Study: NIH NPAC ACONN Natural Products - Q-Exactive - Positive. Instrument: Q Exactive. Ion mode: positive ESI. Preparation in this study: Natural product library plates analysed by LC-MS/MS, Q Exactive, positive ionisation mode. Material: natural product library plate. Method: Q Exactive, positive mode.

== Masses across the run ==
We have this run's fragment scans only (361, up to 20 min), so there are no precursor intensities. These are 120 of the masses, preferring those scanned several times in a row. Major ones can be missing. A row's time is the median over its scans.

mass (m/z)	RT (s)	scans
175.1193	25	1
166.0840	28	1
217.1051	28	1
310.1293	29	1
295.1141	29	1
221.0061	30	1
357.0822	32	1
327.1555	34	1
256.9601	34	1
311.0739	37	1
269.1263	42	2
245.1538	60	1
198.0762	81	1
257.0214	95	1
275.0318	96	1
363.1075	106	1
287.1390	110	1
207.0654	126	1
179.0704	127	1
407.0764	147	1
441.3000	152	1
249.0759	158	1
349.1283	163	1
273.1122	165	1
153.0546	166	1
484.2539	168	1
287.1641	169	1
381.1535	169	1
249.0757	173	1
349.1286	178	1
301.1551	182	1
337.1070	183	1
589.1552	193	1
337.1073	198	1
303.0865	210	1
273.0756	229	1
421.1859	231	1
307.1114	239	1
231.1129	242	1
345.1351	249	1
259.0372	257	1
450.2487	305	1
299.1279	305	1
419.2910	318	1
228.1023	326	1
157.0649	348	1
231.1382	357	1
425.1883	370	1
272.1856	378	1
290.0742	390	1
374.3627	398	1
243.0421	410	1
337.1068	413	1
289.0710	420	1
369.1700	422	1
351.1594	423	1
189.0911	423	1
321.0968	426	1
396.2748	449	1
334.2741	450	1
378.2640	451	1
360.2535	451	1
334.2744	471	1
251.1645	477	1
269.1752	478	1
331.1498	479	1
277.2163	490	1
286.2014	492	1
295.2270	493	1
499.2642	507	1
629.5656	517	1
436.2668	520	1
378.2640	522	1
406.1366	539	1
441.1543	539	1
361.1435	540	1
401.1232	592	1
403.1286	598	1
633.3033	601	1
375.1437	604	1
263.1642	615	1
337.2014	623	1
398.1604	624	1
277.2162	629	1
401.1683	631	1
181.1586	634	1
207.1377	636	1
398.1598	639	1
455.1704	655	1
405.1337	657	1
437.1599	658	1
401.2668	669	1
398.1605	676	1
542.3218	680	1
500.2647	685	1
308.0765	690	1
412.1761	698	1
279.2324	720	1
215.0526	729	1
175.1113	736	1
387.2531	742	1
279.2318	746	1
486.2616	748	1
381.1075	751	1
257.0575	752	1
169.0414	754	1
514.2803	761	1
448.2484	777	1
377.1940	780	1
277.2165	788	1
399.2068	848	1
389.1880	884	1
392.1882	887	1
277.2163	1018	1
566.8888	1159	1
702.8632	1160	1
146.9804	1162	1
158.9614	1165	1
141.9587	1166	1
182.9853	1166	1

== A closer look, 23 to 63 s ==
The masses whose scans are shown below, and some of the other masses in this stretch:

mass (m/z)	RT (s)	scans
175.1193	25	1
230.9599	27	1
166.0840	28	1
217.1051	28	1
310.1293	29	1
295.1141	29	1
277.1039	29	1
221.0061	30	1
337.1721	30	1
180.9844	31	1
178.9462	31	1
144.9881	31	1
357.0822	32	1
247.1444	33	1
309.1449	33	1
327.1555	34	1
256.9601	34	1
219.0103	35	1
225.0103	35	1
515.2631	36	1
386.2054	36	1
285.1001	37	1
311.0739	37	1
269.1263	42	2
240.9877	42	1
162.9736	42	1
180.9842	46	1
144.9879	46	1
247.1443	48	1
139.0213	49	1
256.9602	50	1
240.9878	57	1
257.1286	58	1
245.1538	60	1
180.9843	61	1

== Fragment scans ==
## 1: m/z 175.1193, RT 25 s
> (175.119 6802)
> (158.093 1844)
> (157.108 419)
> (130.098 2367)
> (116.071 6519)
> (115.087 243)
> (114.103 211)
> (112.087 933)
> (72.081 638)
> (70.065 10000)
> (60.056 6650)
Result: [M+H]+ of Arginine (C6H14N4O2); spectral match. N=C(N)NCCCC(N)C(=O)O. (Carboxylic acids and derivatives).
Peak assignments: 175.119 precursor; 158.093 C6H12N3O2+; 157.108 C6H13N4O+; 130.098 C5H12N3O+; 116.071 C5H10NO2+; 115.087 C5H11N2O+; 114.103 C5H12N3+; 112.087 C5H10N3+; 72.081 C4H10N+; 70.065 C4H8N+

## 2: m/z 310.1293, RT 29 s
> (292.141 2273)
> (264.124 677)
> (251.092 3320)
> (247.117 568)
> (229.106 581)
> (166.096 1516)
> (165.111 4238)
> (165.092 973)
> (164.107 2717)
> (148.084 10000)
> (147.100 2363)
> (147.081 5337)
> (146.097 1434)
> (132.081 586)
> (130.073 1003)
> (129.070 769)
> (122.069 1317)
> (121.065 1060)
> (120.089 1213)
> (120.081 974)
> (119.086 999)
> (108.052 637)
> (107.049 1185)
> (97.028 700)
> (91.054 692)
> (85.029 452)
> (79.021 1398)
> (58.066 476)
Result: Ion formula probably C15H20NO6+.

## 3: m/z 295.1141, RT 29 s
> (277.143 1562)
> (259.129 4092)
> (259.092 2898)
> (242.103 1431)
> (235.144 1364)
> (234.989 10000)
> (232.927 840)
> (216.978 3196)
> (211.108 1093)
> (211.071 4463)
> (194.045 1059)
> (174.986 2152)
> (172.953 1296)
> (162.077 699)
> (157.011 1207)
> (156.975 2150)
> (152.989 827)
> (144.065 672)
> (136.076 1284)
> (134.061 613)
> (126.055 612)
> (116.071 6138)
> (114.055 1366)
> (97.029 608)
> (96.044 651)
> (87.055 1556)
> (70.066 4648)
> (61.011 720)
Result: Ion formula probably C10H19N2O8+. This spectrum alone may not be enough to confirm it.

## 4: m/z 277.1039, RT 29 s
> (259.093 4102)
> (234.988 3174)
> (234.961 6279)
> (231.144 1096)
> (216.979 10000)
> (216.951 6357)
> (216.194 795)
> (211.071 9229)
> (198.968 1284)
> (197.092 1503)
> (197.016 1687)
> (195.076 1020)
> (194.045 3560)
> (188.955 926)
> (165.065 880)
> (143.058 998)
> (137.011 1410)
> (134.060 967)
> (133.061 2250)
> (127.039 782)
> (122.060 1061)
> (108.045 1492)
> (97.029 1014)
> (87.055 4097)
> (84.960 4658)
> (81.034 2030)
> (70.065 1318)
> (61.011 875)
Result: Losses from the precursor: H2O to 259.093. Low-mass fragments fit 127.039 C6H7O3+, 108.045 C6H6NO+, 97.029 C5H5O2+, 87.055 C3H7N2O+, 81.034 C5H5O+, 70.065 C4H8N+.

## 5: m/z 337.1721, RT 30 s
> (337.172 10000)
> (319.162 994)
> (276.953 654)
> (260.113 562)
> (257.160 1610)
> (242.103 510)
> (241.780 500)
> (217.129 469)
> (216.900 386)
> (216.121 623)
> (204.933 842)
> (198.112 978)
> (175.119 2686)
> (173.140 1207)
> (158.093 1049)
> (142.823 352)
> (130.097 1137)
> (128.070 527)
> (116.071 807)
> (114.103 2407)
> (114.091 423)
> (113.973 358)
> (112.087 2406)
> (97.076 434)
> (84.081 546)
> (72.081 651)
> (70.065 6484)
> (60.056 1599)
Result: Likely formula C12H24N4O7 ([M+H]+, ion C12H25N4O7+). Estimated probability 0.98.
Peak assignments: 337.172 precursor; 319.162 C12H23N4O6+; 260.113 C11H18NO6+; 257.160 C11H21N4O3+; 242.103 C11H16NO5+; 198.112 C10H16NO3+; 175.119 C6H15N4O2+; 173.140 C7H17N4O+; 158.093 C6H12N3O2+; 130.097 C5H12N3O+; 128.070 C6H10NO2+; 116.071 C5H10NO2+; 114.103 C5H12N3+; 112.087 C5H10N3+; 97.076 C5H9N2+; 84.081 C5H10N+; 72.081 C4H10N+; 70.065 C4H8N+
Possible structures for C12H24N4O7 [M+H]+ (probability): 22% N2-Fructopyranosylarginine, N=C(N)NCCCC(NCC1(O)OCC(O)C(O)C1O)C(=O)O; 9% NC(N)=NCCCC(NCC(=O)C(O)C(O)C(O)CO)C(=O)O; 5% NC(N)=NCCCC(NC1C(O)OC(CO)C(O)C1O)C(=O)O; 64% none of these

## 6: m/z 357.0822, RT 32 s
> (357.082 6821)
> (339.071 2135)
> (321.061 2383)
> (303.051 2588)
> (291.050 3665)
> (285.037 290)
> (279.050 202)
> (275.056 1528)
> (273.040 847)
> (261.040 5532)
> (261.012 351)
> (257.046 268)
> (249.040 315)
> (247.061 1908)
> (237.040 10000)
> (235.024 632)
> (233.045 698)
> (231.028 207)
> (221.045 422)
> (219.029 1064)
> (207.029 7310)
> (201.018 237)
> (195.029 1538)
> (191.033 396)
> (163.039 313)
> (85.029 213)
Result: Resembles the [M+H-H2O]+ spectrum of Eriodictyol-7-O-glucoside (O=C1CC(c2ccc(O)c(O)c2)Oc2cc(OC3OC(CO)C(O)C(O)C3O)cc(O)c21, m/z 433.1129); the precursor differs by -C6H4. 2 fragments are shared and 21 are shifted. That gives C15H17O10+. The formula is firmer than the structure.
Peak assignments: 357.082 precursor; 339.071 C15H15O9+; 321.061 C15H13O8+; 303.051 C15H11O7+; 291.050 C14H11O7+; 279.050 C13H11O7+; 273.040 C14H9O6+; 261.040 C13H9O6+; 257.046 C14H9O5+; 247.061 C13H11O5+; 237.040 C11H9O6+; 233.045 C12H9O5+; 221.045 C11H9O5+; 219.029 C11H7O5+; 207.029 C10H7O5+; 195.029 C9H7O5+; 191.033 C10H7O4+; 163.039 C9H7O3+; 85.029 C4H5O2+

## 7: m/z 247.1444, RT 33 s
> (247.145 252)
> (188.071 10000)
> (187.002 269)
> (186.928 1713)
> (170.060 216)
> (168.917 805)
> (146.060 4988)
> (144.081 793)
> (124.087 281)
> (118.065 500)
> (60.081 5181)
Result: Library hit: Hypaphorine; C14H18N2O2; [M+H]+; C[N+](C)(C)C(Cc1c[nH]c2ccccc12)C(=O)[O-]. (Organic acids and derivatives > Carboxylic acids and derivatives).
Peak assignments: 247.145 precursor; 188.071 C11H10NO2+; 170.060 C11H8NO+; 146.060 C9H8NO+; 144.081 C10H10N+; 118.065 C8H8N+; 60.081 C3H10N+ protonated trimethylamine

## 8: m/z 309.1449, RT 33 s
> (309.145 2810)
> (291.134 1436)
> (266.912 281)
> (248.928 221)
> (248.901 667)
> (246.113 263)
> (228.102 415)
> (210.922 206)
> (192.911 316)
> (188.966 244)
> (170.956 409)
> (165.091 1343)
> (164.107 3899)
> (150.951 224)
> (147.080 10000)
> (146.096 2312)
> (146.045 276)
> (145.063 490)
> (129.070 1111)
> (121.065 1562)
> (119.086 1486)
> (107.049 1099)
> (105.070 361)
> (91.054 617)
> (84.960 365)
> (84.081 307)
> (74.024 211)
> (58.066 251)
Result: Ion formula C15H21N2O5+; adduct and structure open. Estimated probability 1.00. Class: Carboxylic acids and derivatives.
Peak assignments: 309.145 precursor; 291.134 C15H19N2O4+; 228.102 C14H14NO2+; 165.091 C10H13O2+; 164.107 C10H14NO+; 147.080 C10H11O+; 146.096 C10H12N+; 129.070 C10H9+; 121.065 C8H9O+; 119.086 C9H11+; 107.049 C7H7O+; 91.054 C7H7+

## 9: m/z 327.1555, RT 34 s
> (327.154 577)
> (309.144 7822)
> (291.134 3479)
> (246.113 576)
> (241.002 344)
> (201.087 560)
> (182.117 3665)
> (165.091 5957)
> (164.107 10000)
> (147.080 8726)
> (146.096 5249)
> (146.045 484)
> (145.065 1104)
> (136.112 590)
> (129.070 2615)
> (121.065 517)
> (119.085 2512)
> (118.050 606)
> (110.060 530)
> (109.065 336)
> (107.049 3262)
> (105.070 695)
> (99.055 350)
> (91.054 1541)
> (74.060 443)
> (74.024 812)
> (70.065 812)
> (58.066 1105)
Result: Level 2: 4-amino-2-hydroxy-5-[[1-hydroxy-1-(5-oxo-6-bicyclo[4.1.0]hept-3-enyl)propan-2-yl]amino]-5-oxopentanoic acid | C15H22N2O6 | [M+H]+ | CC(N=C(O)C(N)CC(O)C(=O)O)C(O)C12CC1CC=CC2=O Alternative with the same formula: CC(NC(=O)C(N)CC(O)C(=O)O)C(O)C12CC1C=CCC2=O. (Organic acids and derivatives / Carboxylic acids and derivatives).
Peak assignments: 327.154 precursor; 309.144 C15H21N2O5+; 291.134 C15H19N2O4+; 246.113 C14H16NO3+; 201.087 C8H13N2O4+; 182.117 C10H16NO2+; 165.091 C10H13O2+; 164.107 C10H14NO+; 147.080 C10H11O+; 146.096 C10H12N+; 146.045 C5H8NO4+; 145.065 C10H9O+; 136.112 C9H14N+; 129.070 C10H9+; 121.065 C8H9O+; 119.085 C9H11+; 118.050 C4H8NO3+; 110.060 C6H8NO+; 109.065 C7H9O+; 107.049 C7H7O+; 105.070 C8H9+; 99.055 C4H7N2O+; 91.054 C7H7+; 74.060 C3H8NO+; 74.024 C2H4NO2+; 70.065 C4H8N+; 58.066 C3H8N+

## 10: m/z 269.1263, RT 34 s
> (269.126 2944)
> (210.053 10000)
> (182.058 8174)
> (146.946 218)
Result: [M+Na]+ of C14H18N2O2; best candidate, uncertain: Hypaphorine, C[N+](C)(C)C(Cc1c[nH]c2ccccc12)C(=O)O. Estimated probability 0.51.
Peak assignments: 269.126 precursor; 210.053 C11H9NNaO2+; 182.058 C10H9NNaO+
Possible structures (probability): 51% Hypaphorine, C[N+](C)(C)C(Cc1c[nH]c2ccccc12)C(=O)O as [M+Na]+; 16% 3-(1H-indol-3-yl)-2-(propylamino)propanoic acid, CCCNC(Cc1c[nH]c2ccccc12)C(=O)O as [M+Na]+; 4% 3-(1H-indol-3-yl)-2-(propan-2-ylamino)propanoic acid, CC(C)NC(Cc1c[nH]c2ccccc12)C(=O)O as [M+Na]+; 29% none of these

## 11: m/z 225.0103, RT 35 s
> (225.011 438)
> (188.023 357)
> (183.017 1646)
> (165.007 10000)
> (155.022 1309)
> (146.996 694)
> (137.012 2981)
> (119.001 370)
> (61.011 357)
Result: Ion formula probably C7H10KN2O2S+. Estimated probability 0.85.
Peak assignments: 225.011 precursor; 165.007 C5H6KN2O2+; 155.022 C4H8KN2O2+; 146.996 C5H4KN2O+; 137.012 C4H6KN2O+

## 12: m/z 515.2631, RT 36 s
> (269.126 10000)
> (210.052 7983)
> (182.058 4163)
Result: Comes out with scan 7, and together they fit one molecule, C14H18N2O2, as [M+H]+ there and [2M+Na]+ here. That would make the ion C28H36N4NaO4+.
Peak assignments: 269.126 C14H18N2NaO2+; 210.052 C11H9NNaO2+; 182.058 C10H9NNaO+

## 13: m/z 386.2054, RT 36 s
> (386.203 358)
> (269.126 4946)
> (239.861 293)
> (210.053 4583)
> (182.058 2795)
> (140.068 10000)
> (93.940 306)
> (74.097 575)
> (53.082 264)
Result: Ranked ion formulas (unconfirmed): C19H29N3NaO4+ 0.15. Low-mass fragments fit 74.097 C4H12N+.

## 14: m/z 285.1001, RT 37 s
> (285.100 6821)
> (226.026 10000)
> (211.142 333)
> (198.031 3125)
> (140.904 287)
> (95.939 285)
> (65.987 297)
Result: Elutes with scan 7, and the two masses fit one molecule, C14H18N2O2, as [M+H]+ there and [M+K]+ here. So this ion is probably C14H18KN2O2+.
Peak assignments: 285.100 precursor; 226.026 C11H9KNO2+; 198.031 C10H9KNO+

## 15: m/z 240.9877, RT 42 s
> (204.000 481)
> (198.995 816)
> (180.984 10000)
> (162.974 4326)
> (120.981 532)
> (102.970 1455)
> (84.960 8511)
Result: Likely inorganic or metal-containing ion. This scan alone may not settle the call. Estimated probability 0.78.

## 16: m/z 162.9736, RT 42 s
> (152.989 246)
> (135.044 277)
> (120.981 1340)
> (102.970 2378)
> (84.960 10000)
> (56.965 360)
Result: Likely inorganic or metal-containing ion. Estimated probability 0.80.

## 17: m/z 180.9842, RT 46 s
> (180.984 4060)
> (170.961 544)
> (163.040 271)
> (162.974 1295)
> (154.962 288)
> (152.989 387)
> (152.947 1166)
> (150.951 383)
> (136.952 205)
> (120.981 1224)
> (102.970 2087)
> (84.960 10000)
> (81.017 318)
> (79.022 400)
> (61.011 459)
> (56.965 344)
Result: Likely inorganic or metal-containing ion. Estimated probability 0.80.

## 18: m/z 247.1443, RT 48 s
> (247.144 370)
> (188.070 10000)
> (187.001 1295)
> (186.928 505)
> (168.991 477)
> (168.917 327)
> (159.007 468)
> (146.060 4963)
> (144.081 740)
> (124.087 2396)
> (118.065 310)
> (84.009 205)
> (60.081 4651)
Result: [M]+ of Hypaphorine (C14H19N2O2); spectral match. C[N+](C)(C)C(Cc1c[nH]c2ccccc12)C(=O)O. Belongs to Organic acids and derivatives / Carboxylic acids and derivatives.
Peak assignments: 247.144 precursor; 188.070 C11H10NO2+; 146.060 C9H8NO+; 144.081 C10H10N+; 60.081 C3H10N+ protonated trimethylamine

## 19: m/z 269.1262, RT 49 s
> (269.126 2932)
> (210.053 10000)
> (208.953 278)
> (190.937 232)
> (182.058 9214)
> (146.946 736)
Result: [M+Na]+ of C14H18N2O2; best candidate, uncertain: Hypaphorine, C[N+](C)(C)C(Cc1c[nH]c2ccccc12)C(=O)O. Estimated probability 0.51.
Peak assignments: 269.126 precursor; 210.053 C11H9NNaO2+; 182.058 C10H9NNaO+
Possible structures (probability): 51% Hypaphorine, C[N+](C)(C)C(Cc1c[nH]c2ccccc12)C(=O)O as [M+Na]+; 16% 3-(1H-indol-3-yl)-2-(propylamino)propanoic acid, CCCNC(Cc1c[nH]c2ccccc12)C(=O)O as [M+Na]+; 4% 3-(1H-indol-3-yl)-2-(propan-2-ylamino)propanoic acid, CC(C)NC(Cc1c[nH]c2ccccc12)C(=O)O as [M+Na]+; 29% none of these

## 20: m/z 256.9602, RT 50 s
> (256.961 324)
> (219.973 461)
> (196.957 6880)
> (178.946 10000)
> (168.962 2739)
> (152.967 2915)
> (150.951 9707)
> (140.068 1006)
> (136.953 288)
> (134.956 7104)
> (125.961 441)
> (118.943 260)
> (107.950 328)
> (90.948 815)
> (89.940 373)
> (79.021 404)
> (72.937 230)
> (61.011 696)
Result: Likely inorganic or metal-containing ion. Estimated probability 0.80.

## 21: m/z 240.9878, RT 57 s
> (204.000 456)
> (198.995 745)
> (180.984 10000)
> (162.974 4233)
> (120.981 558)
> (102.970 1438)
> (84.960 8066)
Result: Likely inorganic or metal-containing ion. This scan alone may not settle the call. Estimated probability 0.78.

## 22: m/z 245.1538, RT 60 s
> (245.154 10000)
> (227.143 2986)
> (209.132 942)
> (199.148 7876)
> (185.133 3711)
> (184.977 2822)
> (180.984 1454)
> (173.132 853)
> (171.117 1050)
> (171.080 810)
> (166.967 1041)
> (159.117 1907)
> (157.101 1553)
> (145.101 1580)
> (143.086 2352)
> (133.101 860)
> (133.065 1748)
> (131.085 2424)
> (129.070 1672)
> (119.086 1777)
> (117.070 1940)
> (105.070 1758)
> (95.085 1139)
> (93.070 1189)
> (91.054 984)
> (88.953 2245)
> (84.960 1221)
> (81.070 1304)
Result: Ion formula C16H21O2+; adduct and structure open. Estimated probability 0.99.
Peak assignments: 245.154 precursor; 227.143 C16H19O+; 209.132 C16H17+; 199.148 C15H19+; 185.133 C14H17+; 173.132 C13H17+; 171.117 C13H15+; 171.080 C12H11O+; 159.117 C12H15+; 157.101 C12H13+; 145.101 C11H13+; 143.086 C11H11+; 133.101 C10H13+; 133.065 C9H9O+; 131.085 C10H11+; 129.070 C10H9+; 119.086 C9H11+; 117.070 C9H9+; 105.070 C8H9+; 95.085 C7H11+; 93.070 C7H9+; 91.054 C7H7+; 81.070 C6H9+

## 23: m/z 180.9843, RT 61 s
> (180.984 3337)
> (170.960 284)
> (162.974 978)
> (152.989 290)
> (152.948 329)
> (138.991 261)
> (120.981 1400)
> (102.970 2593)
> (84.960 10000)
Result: Likely calcium adduct ion: CaC3H9O4S+. Estimated probability 0.82.

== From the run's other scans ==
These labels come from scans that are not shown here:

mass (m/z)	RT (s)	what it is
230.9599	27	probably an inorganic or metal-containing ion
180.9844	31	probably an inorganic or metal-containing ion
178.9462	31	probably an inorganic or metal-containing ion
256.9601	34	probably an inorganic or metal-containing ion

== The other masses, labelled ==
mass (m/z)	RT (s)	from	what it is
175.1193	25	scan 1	putatively Arginine, C6H14N4O2 [M+H]+
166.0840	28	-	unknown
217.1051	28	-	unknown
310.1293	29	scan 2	tentatively C15H20NO6+
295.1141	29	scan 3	tentatively C10H19N2O8+
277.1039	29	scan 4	unknown
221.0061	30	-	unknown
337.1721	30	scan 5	probably C12H24N4O7 [M+H]+
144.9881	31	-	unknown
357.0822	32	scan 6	C15H17O10+
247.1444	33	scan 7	putatively Hypaphorine, C14H18N2O2 [M+H]+
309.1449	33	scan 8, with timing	probably [M+H-H2O]+ of the molecule that gives 327.1555 (C15H22N2O6)
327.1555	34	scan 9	putatively 4-amino-2-hydroxy-5-[[1-hydroxy-1-(5-oxo-6-bicyclo[4.1.0]hept-3-enyl)propan-2-yl]amino]-5-oxopentanoic acid or an isomer, C15H22N2O6 [M+H]+
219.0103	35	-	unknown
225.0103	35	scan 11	tentatively C7H10KN2O2S+
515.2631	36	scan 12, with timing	probably [2M+Na]+ of the molecule that gives 247.1444 (putatively Hypaphorine)
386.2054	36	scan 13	unknown
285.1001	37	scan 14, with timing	probably [M+K]+ of the molecule that gives 247.1444 (putatively Hypaphorine)
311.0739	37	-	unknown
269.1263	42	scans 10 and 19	tentatively Hypaphorine, C14H18N2O2 [M+Na]+
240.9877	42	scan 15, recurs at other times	probably an inorganic or metal-containing ion (perhaps background, or a peak's tail)
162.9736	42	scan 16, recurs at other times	probably an inorganic or metal-containing ion (perhaps background, or a peak's tail)
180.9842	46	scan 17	probably an inorganic or metal-containing ion
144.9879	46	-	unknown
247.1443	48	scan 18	putatively Hypaphorine, C14H19N2O2 [M]+
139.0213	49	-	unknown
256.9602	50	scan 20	probably an inorganic or metal-containing ion
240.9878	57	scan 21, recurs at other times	probably an inorganic or metal-containing ion (perhaps background, or a peak's tail)
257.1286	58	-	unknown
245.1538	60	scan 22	C16H21O2+
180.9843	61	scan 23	probably a calcium adduct ion

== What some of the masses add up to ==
- At 33 s, 3 masses probably come from one molecule, putatively Hypaphorine (C14H18N2O2): 247.1444 [M+H]+, 285.1001 [M+K]+ and 515.2631 [2M+Na]+.
- At 34 s, 2 masses probably come from one molecule, putatively 4-amino-2-hydroxy-5-[[1-hydroxy-1-(5-oxo-6-bicyclo[4.1.0]hept-3-enyl)propan-2-yl]amino]-5-oxopentanoic acid or an isomer (C15H22N2O6): 327.1555 [M+H]+ and 309.1449 [M+H-H2O]+.